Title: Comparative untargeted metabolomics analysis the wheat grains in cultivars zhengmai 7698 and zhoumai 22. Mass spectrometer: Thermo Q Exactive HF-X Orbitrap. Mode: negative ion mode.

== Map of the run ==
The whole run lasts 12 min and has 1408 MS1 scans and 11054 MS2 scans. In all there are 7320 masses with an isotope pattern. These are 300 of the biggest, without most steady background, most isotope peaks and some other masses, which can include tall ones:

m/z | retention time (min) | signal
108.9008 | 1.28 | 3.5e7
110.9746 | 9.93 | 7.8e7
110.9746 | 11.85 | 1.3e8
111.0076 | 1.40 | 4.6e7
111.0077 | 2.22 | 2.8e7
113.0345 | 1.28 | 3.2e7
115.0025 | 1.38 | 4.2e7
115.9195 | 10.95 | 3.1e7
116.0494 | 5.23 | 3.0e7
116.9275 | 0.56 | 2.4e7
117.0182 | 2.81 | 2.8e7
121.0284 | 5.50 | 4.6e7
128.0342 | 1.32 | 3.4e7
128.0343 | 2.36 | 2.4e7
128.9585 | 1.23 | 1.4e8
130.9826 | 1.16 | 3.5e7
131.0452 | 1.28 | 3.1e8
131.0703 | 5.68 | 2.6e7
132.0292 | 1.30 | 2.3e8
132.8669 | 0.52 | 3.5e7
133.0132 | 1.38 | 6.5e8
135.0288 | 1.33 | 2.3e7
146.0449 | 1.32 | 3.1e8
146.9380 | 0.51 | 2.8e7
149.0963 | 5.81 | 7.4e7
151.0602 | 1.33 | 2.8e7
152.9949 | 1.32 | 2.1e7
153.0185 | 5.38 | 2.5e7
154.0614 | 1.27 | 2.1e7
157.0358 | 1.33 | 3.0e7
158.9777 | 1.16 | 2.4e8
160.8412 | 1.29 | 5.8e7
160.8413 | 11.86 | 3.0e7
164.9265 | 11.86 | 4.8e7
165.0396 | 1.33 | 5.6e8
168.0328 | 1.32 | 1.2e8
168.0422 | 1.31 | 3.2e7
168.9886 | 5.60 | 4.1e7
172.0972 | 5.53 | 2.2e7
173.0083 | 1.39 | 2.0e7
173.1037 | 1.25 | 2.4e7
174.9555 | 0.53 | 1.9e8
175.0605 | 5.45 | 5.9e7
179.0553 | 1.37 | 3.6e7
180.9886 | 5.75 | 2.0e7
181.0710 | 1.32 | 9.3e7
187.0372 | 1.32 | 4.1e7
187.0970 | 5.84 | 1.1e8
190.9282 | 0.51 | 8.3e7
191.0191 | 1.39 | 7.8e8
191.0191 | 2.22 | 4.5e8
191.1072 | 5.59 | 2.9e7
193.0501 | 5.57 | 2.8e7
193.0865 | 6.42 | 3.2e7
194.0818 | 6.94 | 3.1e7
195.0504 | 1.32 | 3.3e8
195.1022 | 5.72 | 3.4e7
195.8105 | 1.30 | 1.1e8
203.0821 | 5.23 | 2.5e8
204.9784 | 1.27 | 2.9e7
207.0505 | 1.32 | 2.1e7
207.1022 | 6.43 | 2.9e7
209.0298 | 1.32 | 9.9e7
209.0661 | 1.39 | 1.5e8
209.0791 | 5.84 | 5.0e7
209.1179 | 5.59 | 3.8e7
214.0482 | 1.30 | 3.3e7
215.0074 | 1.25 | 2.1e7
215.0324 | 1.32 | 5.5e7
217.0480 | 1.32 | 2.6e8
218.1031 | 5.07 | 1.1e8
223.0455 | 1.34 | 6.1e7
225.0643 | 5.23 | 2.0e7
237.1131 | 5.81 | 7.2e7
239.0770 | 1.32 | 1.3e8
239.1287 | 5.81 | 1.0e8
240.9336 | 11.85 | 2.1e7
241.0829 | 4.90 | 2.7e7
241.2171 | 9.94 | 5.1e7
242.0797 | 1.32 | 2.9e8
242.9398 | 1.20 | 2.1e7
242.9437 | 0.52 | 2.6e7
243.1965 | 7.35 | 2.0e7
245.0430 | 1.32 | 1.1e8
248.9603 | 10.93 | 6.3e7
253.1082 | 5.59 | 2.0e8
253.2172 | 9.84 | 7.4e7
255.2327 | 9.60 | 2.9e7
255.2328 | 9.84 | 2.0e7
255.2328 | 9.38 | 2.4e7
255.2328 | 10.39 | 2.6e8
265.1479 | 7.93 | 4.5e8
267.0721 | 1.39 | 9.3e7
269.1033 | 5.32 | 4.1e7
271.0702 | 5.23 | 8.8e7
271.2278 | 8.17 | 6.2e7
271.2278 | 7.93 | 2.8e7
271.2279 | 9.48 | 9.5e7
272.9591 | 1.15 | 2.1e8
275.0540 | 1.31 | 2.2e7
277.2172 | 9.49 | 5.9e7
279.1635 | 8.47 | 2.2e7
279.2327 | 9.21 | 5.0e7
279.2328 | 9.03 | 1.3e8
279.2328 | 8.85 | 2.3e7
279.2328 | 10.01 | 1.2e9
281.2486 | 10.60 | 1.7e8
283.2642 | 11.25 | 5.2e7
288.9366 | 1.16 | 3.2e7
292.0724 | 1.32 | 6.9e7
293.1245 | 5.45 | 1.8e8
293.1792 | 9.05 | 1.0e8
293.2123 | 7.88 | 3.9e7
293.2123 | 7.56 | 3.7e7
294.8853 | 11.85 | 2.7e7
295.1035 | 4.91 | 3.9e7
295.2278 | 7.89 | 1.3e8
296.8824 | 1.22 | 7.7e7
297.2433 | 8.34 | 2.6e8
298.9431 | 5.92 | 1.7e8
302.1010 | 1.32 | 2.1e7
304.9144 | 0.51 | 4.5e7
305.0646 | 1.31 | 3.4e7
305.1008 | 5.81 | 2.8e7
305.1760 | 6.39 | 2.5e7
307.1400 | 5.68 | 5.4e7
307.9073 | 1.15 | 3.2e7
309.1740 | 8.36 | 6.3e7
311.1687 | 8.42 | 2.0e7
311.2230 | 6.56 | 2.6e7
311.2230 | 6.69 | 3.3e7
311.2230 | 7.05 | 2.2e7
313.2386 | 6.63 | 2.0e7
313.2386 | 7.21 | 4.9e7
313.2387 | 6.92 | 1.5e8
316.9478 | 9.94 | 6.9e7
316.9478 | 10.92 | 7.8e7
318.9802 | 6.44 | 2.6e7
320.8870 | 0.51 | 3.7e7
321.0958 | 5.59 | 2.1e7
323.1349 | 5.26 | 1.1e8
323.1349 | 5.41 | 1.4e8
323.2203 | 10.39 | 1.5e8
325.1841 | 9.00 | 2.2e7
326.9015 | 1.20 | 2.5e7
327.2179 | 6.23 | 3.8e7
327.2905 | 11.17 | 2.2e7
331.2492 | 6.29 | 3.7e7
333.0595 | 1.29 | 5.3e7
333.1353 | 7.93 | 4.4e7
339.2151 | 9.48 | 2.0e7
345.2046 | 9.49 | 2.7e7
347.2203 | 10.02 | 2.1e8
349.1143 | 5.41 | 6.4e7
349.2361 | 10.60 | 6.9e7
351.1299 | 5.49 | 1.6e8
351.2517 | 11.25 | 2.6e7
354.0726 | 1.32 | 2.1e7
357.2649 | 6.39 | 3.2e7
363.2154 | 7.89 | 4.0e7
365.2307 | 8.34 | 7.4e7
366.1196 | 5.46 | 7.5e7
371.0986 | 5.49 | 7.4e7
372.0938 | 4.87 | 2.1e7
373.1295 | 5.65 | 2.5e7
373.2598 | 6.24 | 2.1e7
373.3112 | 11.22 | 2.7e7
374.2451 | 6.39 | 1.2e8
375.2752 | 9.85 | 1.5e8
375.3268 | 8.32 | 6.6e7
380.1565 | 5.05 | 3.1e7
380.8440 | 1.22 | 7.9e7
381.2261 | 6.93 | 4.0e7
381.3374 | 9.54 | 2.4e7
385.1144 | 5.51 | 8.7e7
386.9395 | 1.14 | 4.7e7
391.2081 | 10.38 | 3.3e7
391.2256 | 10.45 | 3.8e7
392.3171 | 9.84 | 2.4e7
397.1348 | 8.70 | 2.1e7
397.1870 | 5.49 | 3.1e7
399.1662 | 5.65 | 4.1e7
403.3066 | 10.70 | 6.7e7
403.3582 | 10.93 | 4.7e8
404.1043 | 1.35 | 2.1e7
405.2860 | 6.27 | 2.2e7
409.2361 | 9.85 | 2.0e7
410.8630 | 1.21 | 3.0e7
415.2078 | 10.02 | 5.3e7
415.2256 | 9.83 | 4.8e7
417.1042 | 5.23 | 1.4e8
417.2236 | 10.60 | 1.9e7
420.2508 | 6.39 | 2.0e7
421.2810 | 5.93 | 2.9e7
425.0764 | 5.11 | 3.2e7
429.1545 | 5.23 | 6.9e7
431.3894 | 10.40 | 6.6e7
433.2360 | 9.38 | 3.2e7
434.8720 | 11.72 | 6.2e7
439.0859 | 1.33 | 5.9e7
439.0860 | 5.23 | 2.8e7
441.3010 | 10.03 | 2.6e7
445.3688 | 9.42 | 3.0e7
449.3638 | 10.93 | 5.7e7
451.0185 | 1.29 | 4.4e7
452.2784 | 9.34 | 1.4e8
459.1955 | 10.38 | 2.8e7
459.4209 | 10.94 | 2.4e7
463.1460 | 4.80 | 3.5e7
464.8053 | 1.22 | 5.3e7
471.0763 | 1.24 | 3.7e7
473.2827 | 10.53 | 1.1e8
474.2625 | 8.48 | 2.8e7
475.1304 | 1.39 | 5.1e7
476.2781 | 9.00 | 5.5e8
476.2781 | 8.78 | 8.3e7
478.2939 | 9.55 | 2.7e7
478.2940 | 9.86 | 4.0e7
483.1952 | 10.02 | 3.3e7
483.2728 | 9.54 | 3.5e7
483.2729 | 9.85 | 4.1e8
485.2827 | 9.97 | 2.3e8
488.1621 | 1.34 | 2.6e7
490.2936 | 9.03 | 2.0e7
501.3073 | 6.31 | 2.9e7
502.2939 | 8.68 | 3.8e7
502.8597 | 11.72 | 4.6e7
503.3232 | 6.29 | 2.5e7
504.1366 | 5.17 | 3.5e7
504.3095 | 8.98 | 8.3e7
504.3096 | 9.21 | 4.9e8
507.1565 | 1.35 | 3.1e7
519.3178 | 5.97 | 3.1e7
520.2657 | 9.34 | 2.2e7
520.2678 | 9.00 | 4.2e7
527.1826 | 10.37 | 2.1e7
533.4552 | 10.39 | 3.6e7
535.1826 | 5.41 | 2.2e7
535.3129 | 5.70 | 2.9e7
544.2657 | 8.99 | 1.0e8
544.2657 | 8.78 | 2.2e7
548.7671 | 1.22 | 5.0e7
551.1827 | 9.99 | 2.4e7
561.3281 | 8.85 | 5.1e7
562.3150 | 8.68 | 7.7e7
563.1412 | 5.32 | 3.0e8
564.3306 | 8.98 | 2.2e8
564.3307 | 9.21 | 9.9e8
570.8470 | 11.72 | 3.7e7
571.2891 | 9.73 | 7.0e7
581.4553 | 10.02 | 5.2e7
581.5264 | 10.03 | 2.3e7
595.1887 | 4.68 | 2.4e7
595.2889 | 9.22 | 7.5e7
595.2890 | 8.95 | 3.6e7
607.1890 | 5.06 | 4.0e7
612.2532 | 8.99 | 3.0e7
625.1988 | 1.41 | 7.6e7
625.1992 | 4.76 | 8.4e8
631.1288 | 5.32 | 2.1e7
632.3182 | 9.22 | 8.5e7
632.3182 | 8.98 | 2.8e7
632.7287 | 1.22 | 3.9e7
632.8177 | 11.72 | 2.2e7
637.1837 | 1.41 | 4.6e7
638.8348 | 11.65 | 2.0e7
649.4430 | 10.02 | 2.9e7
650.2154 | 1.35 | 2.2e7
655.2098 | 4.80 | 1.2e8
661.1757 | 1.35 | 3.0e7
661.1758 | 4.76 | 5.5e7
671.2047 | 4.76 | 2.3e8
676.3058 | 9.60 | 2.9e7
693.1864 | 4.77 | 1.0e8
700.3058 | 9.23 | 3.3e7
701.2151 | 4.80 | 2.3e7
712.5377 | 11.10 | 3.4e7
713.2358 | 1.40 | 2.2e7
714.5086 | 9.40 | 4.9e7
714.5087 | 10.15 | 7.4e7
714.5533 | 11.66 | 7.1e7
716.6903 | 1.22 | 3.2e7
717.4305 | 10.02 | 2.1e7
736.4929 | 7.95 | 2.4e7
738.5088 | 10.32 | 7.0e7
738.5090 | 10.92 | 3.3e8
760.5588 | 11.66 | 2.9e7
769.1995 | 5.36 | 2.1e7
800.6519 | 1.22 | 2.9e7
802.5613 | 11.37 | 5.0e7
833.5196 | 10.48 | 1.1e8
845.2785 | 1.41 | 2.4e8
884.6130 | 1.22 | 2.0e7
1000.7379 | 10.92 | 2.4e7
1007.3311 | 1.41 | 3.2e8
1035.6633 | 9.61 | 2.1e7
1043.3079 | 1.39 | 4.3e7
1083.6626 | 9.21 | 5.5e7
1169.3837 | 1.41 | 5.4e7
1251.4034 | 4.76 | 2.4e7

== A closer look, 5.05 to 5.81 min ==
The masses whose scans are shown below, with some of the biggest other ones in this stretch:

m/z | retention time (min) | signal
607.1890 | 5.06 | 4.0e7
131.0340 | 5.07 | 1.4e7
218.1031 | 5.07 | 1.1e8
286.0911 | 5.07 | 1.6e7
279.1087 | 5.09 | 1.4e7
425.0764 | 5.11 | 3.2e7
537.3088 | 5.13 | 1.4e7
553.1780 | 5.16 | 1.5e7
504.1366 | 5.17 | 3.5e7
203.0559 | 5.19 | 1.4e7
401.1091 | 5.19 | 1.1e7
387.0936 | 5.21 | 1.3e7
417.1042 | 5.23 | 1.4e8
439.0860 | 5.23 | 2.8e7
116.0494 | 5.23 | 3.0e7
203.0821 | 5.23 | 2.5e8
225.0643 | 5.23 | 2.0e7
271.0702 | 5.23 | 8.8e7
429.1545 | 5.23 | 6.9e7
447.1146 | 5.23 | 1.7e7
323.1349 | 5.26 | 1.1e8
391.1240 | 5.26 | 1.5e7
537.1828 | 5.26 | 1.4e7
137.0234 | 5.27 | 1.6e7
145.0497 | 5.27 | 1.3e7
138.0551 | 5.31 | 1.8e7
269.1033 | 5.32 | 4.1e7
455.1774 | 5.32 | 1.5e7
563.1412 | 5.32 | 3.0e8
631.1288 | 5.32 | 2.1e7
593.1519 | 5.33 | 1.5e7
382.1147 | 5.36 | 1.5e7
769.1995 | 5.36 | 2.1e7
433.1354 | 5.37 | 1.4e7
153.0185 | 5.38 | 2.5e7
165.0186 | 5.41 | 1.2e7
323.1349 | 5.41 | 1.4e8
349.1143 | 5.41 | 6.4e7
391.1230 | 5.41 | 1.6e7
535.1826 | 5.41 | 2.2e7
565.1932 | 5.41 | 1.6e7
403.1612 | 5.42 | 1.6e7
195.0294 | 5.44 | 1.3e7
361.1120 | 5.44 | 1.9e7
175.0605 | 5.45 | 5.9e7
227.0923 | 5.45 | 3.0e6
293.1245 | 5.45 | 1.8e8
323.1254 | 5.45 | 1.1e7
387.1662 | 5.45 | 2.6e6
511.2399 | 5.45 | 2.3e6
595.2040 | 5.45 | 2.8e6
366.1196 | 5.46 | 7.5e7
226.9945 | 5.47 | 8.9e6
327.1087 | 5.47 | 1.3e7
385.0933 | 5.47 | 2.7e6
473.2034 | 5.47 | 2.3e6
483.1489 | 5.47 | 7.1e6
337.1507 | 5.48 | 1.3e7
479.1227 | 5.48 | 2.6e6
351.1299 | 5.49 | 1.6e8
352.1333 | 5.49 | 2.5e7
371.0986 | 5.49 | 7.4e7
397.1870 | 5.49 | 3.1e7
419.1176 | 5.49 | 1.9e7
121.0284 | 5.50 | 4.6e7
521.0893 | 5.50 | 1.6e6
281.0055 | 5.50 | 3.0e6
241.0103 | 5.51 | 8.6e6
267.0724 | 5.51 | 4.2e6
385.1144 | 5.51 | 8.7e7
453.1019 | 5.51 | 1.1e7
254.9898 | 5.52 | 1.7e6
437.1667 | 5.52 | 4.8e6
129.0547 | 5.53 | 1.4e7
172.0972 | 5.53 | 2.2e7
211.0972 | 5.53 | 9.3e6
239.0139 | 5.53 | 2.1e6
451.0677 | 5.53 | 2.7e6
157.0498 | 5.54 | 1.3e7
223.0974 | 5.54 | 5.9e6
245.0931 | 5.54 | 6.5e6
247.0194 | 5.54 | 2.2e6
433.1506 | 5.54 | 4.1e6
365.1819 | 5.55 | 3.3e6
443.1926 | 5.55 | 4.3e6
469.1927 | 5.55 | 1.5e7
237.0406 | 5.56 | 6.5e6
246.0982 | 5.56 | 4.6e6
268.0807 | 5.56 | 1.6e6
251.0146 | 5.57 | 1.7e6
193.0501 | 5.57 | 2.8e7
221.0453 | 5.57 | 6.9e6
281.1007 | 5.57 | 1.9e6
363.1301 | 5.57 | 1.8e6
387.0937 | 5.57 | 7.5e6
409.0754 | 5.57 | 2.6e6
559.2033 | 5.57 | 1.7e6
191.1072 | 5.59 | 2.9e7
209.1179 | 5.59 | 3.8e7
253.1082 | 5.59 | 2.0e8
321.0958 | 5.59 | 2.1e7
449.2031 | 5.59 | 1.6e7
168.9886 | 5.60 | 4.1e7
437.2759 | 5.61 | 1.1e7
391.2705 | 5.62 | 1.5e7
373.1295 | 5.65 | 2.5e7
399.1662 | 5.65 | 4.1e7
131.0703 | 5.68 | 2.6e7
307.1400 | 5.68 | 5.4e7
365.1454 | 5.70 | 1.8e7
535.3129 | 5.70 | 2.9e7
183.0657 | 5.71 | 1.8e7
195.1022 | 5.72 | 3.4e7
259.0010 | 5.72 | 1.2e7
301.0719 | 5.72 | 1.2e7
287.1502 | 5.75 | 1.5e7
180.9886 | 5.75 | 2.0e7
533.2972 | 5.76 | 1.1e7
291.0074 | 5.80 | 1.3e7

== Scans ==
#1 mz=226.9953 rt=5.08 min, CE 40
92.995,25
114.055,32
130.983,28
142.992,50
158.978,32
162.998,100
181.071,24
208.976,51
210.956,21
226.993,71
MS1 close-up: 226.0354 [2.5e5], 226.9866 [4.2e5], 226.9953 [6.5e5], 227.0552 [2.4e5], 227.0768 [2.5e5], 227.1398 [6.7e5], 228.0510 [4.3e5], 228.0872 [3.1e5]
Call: Ion formula C5H2F7O2-; adduct and structure open. The spectrum may be mixed.

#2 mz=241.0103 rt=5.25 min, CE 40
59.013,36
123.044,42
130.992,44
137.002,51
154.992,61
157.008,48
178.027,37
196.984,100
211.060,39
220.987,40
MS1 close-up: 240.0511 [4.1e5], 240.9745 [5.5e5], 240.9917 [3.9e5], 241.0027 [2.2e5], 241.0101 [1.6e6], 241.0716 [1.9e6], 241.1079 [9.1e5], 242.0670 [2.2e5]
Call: Formula: undetermined. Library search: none. The spectrum may be mixed.

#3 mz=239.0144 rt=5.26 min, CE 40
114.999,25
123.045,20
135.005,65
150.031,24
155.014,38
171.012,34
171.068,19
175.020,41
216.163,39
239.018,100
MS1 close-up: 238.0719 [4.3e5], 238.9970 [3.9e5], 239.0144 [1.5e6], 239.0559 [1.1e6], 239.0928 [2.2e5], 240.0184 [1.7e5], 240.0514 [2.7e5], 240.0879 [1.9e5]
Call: Formula: undetermined. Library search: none. The spectrum may be mixed.

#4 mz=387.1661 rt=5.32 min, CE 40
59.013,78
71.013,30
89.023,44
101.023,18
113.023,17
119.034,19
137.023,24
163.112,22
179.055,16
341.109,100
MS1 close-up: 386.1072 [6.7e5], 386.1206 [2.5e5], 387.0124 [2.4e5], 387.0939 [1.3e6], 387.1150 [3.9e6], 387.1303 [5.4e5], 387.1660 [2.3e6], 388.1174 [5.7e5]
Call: Candidate ion formulas, none certain: C12H28N4O8P-, score 0.09. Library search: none. The spectrum may be mixed.

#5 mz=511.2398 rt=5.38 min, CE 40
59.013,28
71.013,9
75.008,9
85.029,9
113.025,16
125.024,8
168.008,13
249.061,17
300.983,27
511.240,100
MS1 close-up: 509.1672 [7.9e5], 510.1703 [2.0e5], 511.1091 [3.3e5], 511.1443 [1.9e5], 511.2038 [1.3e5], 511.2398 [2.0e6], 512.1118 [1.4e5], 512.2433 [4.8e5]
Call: Formula: undetermined. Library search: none.

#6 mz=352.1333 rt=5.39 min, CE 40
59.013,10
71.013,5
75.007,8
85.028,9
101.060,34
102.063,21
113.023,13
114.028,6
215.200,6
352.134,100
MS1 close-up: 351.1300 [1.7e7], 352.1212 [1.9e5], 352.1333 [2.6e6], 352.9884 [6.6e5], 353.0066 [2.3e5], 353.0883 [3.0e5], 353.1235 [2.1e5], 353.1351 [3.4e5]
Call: Ion C14H23O10-, likely [M-H]- of C14H24O10; structure open. What was isolated is the M+1 isotope of that ion. (p = 0.92)

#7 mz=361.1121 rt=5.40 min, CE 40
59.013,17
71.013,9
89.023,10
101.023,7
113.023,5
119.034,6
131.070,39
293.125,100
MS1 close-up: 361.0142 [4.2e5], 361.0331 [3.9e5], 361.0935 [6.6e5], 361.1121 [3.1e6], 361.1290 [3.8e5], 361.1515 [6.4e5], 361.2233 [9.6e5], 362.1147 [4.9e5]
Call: Ion formula C13H22NaO10-; adduct and structure open. Another ion of the same compound would help confirm this. The spectrum may be mixed.

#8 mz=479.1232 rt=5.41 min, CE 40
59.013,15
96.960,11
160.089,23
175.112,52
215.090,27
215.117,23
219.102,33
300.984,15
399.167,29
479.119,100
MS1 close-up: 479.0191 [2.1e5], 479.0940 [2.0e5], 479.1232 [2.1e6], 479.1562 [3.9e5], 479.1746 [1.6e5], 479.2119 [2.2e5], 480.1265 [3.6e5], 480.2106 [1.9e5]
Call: Ion C19H27O12S-, likely [M-H]- of C19H28O12S; structure open. (p = 0.84).
Fragment ions: 59.013 C2H3O2- | 96.960 HO4S- | 160.089 C11H12O-• | 175.112 C12H15O- | 215.090 C10H15O5- | 219.102 C13H15O3- | 300.984 C7H9O11S- | 479.119 C19H27O12S- precursor

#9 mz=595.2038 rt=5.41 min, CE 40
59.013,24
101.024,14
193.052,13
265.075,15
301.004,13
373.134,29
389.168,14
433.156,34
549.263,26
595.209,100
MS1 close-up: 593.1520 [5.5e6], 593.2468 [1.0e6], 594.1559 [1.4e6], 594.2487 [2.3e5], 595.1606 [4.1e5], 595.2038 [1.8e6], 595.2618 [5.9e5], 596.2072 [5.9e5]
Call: Formula: undetermined. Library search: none.

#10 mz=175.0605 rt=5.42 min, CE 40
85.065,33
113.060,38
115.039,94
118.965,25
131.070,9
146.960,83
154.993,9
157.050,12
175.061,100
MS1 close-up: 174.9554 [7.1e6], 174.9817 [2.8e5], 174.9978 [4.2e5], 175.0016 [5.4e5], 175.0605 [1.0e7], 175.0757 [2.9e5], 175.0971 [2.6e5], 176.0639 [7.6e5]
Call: Ion formula C7H11O5-; adduct and structure open. (p = 1.00).
Fragment ions: 85.065 C5H9O- | 113.060 C6H9O2- | 115.039 C5H7O3- | 131.070 C6H11O3- | 157.050 C7H9O4- | 175.061 C7H11O5- precursor

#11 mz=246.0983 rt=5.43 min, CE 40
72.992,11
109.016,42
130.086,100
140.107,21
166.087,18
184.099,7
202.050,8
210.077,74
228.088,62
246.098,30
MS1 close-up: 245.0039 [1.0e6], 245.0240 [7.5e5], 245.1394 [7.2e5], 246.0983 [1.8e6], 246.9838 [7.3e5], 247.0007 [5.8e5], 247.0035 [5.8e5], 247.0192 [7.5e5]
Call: Ion formula C10H16NO6-; adduct and structure open. (p = 1.00). Likely class: Carboxylic acids and derivatives.
Fragment ions: 72.992 C2HO3- | 109.016 C5H3NO2-• | 130.086 C6H12NO2- | 140.107 C8H14NO- | 166.087 C9H12NO2- | 246.098 C10H16NO6- precursor

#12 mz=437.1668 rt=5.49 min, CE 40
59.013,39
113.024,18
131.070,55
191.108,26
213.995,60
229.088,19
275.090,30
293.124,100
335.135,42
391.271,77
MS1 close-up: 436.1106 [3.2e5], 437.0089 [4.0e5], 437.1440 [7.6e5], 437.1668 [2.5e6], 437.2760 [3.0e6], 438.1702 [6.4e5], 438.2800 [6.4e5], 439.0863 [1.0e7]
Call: Ion C18H29O12-, likely [M-H]- of C18H30O12; structure open. The spectrum may be mixed.

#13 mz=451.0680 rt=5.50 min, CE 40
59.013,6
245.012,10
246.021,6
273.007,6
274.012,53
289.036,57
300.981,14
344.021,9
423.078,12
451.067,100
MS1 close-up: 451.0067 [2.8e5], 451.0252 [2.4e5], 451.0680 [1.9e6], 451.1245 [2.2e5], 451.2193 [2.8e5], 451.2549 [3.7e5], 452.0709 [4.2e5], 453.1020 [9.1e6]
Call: Candidate ion formulas, none certain: C15H21N2O10P2-, score 0.13. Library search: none.

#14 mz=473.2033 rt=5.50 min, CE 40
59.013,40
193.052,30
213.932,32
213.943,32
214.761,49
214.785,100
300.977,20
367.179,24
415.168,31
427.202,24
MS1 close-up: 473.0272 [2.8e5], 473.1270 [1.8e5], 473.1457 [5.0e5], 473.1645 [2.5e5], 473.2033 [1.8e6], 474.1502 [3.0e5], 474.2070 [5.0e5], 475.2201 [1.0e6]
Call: Ion formula probably C22H33O11-. Some main peaks are unassigned, so the spectrum may be mixed.

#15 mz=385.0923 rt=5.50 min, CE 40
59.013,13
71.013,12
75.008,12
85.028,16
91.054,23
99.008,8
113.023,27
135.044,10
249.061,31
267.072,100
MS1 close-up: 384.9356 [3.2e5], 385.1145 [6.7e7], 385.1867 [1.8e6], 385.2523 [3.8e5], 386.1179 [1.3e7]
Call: Ion formula probably C14H22ClO10-. Another ion of the same compound would help confirm this. The spectrum may be mixed.

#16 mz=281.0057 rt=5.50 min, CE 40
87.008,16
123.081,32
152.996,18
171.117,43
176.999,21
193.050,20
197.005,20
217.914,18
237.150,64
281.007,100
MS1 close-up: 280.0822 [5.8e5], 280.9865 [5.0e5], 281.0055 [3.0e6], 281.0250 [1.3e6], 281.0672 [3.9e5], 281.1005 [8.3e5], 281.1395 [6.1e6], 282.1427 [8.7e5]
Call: Formula: undetermined. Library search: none. The spectrum may be mixed.

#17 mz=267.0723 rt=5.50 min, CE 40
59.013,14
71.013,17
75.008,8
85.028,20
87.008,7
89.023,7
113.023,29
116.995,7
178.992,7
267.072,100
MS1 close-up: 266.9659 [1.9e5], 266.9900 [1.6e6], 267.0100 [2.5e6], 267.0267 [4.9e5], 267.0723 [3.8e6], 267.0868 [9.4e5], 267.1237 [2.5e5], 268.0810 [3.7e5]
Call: Ion C9H15O9-, likely [M-H]- of C9H16O9; structure open. (p = 0.89) The spectrum may be mixed.
Fragment ions: 59.013 C2H3O2- | 71.013 C3H3O2- | 75.008 C2H3O3- | 85.028 C4H5O2- | 87.008 C3H3O3- | 89.023 C3H5O3- | 113.023 C5H5O3- | 267.072 C9H15O9- precursor

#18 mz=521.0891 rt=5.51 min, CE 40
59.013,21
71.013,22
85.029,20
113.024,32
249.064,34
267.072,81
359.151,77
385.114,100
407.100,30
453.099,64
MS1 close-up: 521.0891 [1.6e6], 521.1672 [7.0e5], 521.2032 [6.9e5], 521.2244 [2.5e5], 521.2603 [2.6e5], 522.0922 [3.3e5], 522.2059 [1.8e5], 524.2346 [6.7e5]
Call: Formula: undetermined. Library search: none. The spectrum may be mixed.

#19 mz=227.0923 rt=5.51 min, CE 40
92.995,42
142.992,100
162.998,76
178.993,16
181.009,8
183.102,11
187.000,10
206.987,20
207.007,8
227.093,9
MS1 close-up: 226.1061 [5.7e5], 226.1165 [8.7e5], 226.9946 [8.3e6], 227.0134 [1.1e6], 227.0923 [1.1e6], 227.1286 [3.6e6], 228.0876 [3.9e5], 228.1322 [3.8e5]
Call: Ion formula probably C11H15O5-. This scan alone may not settle the call. Some main peaks are unassigned, so the spectrum may be mixed. The spectrum may be mixed.

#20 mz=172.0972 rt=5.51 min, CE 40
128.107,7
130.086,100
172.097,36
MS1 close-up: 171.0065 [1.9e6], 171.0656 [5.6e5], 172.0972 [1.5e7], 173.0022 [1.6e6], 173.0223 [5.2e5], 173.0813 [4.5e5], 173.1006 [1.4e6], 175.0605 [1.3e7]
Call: Ion C8H14NO3-, likely [M-H]- of C8H15NO3; structure open. (p = 1.00). Likely class: Carboxylic acids and derivatives.
Fragment ions: 128.107 C7H14NO- | 130.086 C6H12NO2- | 172.097 C8H14NO3- precursor
Structure candidates for C8H15NO3 [M-H]-, most likely first: N-acetyl-l-leucine, CC(=O)NC(CC(C)C)C(=O)O, p=0.31 | N-Acetyl-allo-isoleucine, CCC(C)C(NC(C)=O)C(=O)O, p=0.07 | N-acetyl-d-norleucine, CCCCC(NC(C)=O)C(=O)O, p=0.04 | not listed, p=0.58

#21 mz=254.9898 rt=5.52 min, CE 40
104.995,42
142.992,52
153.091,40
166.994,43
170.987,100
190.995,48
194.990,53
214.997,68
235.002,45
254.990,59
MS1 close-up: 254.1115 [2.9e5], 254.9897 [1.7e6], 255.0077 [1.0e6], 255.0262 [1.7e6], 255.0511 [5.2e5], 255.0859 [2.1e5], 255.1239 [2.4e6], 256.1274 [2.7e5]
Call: Ion formula probably C6H2F7O3-. This scan alone may not settle the call. The spectrum may be mixed.

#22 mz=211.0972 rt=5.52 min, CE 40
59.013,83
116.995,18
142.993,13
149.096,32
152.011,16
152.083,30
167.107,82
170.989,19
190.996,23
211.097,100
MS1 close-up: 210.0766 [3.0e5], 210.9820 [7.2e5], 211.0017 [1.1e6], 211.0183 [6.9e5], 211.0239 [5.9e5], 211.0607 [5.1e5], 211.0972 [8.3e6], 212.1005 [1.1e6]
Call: Neutral losses: CO2 to 167.107. Formula: undetermined. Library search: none.

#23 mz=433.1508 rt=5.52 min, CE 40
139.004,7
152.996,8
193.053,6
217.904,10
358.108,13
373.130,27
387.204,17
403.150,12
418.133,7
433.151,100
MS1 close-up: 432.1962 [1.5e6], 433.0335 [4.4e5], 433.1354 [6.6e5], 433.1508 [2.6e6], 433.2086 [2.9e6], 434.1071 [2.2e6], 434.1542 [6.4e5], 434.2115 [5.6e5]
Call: Formula: undetermined. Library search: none. The spectrum may be mixed.

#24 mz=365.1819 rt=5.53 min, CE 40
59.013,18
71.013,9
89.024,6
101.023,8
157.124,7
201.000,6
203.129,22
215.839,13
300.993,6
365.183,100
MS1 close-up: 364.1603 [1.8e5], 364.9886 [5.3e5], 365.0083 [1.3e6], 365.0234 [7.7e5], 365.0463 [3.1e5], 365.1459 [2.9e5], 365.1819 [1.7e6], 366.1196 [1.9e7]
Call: Neutral losses: C6H10O5 to 203.129. Formula: undetermined. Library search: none. The spectrum may be mixed.

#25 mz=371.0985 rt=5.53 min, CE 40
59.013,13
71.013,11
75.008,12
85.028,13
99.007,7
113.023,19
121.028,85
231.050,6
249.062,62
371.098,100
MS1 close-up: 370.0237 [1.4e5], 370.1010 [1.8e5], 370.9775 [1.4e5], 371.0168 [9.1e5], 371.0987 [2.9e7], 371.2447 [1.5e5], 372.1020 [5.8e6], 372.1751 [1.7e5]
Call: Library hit: 6-(3-benzoyloxy-2-hydroxypropoxy)-3,4,5-trihydroxyoxane-2-carboxylic acid; C16H20O10; [M-H]-; OC1C(OCC(O)COC(=O)c2ccccc2)OC(C(=O)O)C(O)C1O. Regioisomers cannot be ruled out by MS2.
Fragment ions: 59.013 C2H3O2- | 71.013 C3H3O2- | 75.008 C2H3O3- | 85.028 C4H5O2- | 99.007 C4H3O3- | 113.023 C5H5O3- | 121.028 C7H5O2- | 231.050 C9H11O7- | 371.098 C16H19O10- precursor

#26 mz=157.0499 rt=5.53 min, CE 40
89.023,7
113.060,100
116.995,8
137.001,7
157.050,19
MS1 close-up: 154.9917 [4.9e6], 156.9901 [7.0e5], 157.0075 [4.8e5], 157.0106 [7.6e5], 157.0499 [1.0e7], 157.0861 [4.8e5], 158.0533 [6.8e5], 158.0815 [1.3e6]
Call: Ion C7H9O4-, likely [M-H]- of C7H10O4; structure open. (p = 0.88).
Fragment ions: 89.023 C3H5O3- | 113.060 C6H9O2- | 157.050 C7H9O4- precursor

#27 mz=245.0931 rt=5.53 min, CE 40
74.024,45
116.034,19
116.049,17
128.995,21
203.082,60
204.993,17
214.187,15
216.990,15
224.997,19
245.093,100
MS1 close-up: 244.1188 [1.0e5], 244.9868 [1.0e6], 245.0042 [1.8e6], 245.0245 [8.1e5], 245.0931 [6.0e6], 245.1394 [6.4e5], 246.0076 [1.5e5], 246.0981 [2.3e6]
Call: Neutral losses: C2H2O to 203.082, C5H7NO3 to 116.049. Formula: undetermined. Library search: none.

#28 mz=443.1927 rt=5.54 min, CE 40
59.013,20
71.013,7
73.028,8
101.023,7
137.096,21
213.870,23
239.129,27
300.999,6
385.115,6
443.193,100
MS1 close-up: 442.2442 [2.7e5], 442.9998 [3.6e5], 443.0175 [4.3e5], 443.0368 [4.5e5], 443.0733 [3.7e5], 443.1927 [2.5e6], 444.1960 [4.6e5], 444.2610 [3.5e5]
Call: Formula: undetermined. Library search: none.

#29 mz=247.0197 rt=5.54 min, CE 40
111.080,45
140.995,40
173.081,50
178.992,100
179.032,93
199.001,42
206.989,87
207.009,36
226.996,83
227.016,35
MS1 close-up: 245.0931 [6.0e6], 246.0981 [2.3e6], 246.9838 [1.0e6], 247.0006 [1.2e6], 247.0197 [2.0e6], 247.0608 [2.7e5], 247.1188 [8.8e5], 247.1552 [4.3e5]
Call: Formula: undetermined. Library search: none. The spectrum may be mixed.

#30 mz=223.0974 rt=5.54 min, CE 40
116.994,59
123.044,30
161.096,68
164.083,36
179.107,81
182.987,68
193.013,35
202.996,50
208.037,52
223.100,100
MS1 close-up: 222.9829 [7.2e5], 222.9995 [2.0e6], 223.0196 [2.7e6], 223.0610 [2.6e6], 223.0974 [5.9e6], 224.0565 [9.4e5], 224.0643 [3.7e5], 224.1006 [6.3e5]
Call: Neutral losses: CO2 to 179.107. Formula: undetermined. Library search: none. The spectrum may be mixed.

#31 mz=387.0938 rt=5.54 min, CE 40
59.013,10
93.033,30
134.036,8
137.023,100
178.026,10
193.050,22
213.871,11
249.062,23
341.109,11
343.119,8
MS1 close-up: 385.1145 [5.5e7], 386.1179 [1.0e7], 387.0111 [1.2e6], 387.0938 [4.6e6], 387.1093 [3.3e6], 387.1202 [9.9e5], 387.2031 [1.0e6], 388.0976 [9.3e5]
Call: Ion formula C16H19O11-; adduct and structure open. This scan alone may not settle the call. (p = 0.98) The spectrum may be mixed.
Fragment ions: 59.013 C2H3O2- | 93.033 C6H5O- | 137.023 C7H5O3- | 193.050 C10H9O4-

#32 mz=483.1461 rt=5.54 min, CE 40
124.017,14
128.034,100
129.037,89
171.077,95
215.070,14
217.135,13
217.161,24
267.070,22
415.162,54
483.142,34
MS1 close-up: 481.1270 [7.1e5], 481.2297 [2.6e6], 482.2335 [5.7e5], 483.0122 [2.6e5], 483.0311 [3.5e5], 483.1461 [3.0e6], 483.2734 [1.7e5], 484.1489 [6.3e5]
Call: Formula: undetermined. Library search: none.

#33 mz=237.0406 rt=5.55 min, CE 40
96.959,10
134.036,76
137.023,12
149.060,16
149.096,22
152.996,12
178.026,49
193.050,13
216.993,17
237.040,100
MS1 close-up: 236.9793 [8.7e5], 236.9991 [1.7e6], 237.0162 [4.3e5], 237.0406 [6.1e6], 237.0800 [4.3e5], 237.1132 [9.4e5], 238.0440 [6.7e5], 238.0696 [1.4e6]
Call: Ion formula C11H9O6-; adduct and structure open. (p = 1.00).
Fragment ions: 134.036 C8H6O2-• | 137.023 C7H5O3- | 149.060 C9H9O2- | 178.026 C9H6O4-• | 193.050 C10H9O4- | 237.040 C11H9O6- precursor

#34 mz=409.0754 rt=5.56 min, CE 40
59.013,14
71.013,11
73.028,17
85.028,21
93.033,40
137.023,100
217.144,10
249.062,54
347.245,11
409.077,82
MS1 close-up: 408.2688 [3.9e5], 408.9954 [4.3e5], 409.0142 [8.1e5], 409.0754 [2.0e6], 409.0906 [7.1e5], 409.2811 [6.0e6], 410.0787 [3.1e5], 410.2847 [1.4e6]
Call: Ion formula C16H18NaO11-; adduct and structure open. Another ion of the same compound would help confirm this. (p = 0.98).
Fragment ions: 59.013 C2H3O2- | 71.013 C3H3O2- | 73.028 C3H5O2- | 85.028 C4H5O2- | 93.033 C6H5O- | 137.023 C7H5O3- | 409.077 C16H18NaO11- precursor

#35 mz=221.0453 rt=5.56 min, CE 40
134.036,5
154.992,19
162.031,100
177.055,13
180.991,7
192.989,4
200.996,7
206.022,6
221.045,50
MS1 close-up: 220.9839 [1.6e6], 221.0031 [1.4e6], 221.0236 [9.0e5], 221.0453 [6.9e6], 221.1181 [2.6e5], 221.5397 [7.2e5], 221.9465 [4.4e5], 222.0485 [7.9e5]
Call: Ion C11H9O5-, likely [M-H]- of C11H10O5; structure open. (p = 0.98).
Fragment ions: 162.031 C9H6O3-• | 177.055 C10H9O3- | 221.045 C11H9O5- precursor

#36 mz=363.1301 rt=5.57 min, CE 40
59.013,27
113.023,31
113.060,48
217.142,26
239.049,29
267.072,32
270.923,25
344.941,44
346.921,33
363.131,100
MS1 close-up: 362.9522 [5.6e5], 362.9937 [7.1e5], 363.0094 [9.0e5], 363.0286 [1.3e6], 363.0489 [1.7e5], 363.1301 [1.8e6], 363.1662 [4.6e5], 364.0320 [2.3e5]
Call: Formula: undetermined. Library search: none. The spectrum may be mixed.

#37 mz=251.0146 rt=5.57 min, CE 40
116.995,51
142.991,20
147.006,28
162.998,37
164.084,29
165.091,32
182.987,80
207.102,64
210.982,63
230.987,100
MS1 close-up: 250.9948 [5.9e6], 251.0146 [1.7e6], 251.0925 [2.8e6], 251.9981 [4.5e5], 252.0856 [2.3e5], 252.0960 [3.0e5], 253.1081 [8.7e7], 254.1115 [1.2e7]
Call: Formula: undetermined. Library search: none. The spectrum may be mixed.

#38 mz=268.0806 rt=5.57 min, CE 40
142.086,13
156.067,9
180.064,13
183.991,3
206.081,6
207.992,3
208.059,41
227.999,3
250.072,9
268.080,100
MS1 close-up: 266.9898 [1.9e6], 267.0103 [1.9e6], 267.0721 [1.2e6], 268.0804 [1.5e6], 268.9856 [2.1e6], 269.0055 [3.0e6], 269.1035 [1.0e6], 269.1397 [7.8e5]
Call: Ion formula C10H15NNaO6-; adduct and structure open. Another ion of the same compound would help confirm this.

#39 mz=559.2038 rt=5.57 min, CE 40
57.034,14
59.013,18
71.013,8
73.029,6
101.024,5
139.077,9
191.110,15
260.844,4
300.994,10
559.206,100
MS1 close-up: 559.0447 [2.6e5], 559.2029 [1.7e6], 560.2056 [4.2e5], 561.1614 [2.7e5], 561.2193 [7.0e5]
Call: Formula: undetermined. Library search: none.

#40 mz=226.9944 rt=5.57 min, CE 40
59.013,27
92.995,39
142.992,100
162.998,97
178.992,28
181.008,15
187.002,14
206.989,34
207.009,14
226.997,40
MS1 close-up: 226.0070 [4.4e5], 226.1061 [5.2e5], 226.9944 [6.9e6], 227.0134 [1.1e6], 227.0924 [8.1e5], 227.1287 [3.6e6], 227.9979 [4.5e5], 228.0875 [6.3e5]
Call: Ion formula probably C5H2F7O2-. This scan alone may not settle the call. (p = 0.71).
Fragment ions: 92.995 C3F3- | 142.992 C4F5- | 162.998 C4HF6- | 178.992 C4HF6O-

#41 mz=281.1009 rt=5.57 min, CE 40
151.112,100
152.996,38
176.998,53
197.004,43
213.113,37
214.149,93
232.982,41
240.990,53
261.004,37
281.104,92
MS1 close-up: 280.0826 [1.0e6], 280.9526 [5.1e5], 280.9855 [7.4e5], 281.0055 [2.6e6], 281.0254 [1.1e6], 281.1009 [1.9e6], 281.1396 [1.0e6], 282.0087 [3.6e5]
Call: Formula: undetermined. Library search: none. The spectrum may be mixed.

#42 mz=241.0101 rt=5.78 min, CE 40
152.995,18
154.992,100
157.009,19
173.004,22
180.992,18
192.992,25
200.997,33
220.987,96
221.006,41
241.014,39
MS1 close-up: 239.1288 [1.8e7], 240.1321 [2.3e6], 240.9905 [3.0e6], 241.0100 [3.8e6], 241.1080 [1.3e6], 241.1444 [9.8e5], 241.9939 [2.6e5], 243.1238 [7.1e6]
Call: Ion formula probably C6H4F7O2-. The call may need more than this one scan. The spectrum may be mixed.

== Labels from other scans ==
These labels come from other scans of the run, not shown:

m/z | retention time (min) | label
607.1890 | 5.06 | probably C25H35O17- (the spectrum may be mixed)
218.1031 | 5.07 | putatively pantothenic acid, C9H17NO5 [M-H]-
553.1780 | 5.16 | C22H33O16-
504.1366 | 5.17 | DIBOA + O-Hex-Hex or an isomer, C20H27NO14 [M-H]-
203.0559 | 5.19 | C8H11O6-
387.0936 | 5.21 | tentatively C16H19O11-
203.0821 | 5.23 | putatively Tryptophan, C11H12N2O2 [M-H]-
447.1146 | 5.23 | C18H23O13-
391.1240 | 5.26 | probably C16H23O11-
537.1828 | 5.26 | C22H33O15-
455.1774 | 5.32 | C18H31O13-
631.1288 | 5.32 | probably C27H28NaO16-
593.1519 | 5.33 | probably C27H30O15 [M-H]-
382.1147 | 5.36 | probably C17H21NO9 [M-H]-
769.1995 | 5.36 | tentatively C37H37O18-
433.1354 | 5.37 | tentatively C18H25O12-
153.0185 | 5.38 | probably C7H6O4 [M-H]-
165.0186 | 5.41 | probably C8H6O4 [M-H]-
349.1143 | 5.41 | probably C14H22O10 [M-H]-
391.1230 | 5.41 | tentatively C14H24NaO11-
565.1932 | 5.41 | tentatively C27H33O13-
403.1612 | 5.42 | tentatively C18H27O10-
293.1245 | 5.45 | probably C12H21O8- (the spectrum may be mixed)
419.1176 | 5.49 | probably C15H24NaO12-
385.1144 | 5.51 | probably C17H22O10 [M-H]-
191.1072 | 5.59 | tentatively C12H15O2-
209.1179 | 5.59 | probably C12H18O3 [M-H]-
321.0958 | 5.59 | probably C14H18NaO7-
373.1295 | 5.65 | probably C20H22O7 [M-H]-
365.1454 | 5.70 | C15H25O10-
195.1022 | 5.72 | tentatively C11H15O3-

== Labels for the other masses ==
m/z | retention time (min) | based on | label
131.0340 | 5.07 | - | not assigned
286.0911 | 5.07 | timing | probably [M-H+HCOONa]- of the molecule that gives 218.1031 (putatively pantothenic acid)
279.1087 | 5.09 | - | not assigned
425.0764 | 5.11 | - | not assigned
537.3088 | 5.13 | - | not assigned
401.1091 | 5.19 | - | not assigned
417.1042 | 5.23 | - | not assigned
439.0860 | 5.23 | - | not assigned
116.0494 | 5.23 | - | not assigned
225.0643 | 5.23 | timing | probably [M+Na-2H]- of the molecule that gives 203.0821 (putatively Tryptophan)
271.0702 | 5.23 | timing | probably [M-H+HCOONa]- of the molecule that gives 203.0821 (putatively Tryptophan)
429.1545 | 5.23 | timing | probably [2M+Na-2H]- of the molecule that gives 203.0821 (putatively Tryptophan)
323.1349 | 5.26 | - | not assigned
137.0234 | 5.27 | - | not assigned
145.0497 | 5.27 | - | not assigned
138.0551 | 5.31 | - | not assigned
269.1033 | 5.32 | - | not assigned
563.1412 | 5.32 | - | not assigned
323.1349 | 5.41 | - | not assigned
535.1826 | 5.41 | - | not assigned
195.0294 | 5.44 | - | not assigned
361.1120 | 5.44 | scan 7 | probably C13H22NaO10- (the spectrum may be mixed)
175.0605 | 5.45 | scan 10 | C7H11O5-
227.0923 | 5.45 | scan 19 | tentatively C11H15O5- (the spectrum may be mixed)
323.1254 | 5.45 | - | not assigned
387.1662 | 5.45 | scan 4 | not assigned
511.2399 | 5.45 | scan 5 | not assigned
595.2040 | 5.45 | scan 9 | not assigned
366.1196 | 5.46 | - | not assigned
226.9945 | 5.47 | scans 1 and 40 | probably C5H2F7O2- (the spectrum may be mixed)
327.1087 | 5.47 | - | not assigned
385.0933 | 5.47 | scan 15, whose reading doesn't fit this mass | not assigned
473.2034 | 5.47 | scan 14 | tentatively C22H33O11- (the spectrum may be mixed)
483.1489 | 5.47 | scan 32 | not assigned
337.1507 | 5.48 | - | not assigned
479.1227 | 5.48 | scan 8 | probably C19H28O12S [M-H]-
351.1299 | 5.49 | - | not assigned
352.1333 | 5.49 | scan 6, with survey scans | probably an isotope peak of 351.1299
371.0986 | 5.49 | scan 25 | putatively 6-(3-benzoyloxy-2-hydroxypropoxy)-3,4,5-trihydroxyoxane-2-carboxylic acid or an isomer, C16H20O10 [M-H]-
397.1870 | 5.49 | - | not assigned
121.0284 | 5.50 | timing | probably an in-source fragment of the molecule that gives 371.0986 (C16H20O10)
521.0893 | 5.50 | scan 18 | not assigned
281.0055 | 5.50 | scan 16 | not assigned
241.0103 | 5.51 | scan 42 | tentatively C6H4F7O2- (the spectrum may be mixed)
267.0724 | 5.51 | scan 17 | probably C9H16O9 [M-H]- (the spectrum may be mixed)
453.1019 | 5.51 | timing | probably [M-H+CH3COONa]- of the molecule that gives 371.0986 (C16H20O10)
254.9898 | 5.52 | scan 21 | tentatively C6H2F7O3- (the spectrum may be mixed)
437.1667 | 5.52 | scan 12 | probably C18H30O12 [M-H]- (the spectrum may be mixed)
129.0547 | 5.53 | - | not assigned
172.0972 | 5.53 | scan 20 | probably C8H15NO3 [M-H]-
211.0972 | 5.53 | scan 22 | not assigned
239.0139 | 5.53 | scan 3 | not assigned
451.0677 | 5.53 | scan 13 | not assigned
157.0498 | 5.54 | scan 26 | probably C7H10O4 [M-H]-
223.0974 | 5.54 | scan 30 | not assigned
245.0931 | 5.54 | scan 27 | not assigned
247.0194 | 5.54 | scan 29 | not assigned
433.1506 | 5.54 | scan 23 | not assigned
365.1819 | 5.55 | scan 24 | not assigned
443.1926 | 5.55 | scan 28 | not assigned
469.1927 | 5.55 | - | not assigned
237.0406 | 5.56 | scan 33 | C11H9O6-
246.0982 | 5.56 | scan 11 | C10H16NO6-
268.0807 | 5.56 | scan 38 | probably C10H15NNaO6-
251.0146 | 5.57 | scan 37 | not assigned
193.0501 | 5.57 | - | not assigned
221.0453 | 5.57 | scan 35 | probably C11H10O5 [M-H]-
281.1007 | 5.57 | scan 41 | not assigned
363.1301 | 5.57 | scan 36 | not assigned
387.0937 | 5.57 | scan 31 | probably C16H19O11- (the spectrum may be mixed)
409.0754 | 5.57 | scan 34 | probably C16H18NaO11-
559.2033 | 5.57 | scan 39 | not assigned
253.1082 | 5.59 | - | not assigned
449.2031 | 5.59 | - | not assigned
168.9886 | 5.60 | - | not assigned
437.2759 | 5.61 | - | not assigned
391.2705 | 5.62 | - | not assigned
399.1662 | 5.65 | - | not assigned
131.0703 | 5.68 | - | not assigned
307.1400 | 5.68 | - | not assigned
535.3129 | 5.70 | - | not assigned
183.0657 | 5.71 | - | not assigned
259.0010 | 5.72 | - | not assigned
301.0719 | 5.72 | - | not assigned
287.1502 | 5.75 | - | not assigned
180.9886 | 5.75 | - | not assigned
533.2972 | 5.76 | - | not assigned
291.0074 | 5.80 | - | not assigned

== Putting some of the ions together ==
- At 5.07 min, 2 masses probably come from one molecule, putatively pantothenic acid (C9H17NO5): 218.1031 [M-H]- and 286.0911 [M-H+HCOONa]-.
- At 5.23 min, 4 masses probably come from one molecule, putatively Tryptophan (C11H12N2O2): 203.0821 [M-H]-, 225.0643 [M+Na-2H]-, 271.0702 [M-H+HCOONa]- and 429.1545 [2M+Na-2H]-.
- At 5.49 min, 3 masses probably come from one molecule, putatively 6-(3-benzoyloxy-2-hydroxypropoxy)-3,4,5-trihydroxyoxane-2-carboxylic acid or an isomer (C16H20O10): 371.0986 [M-H]-, 453.1019 [M-H+CH3COONa]- and 121.0284 fragment.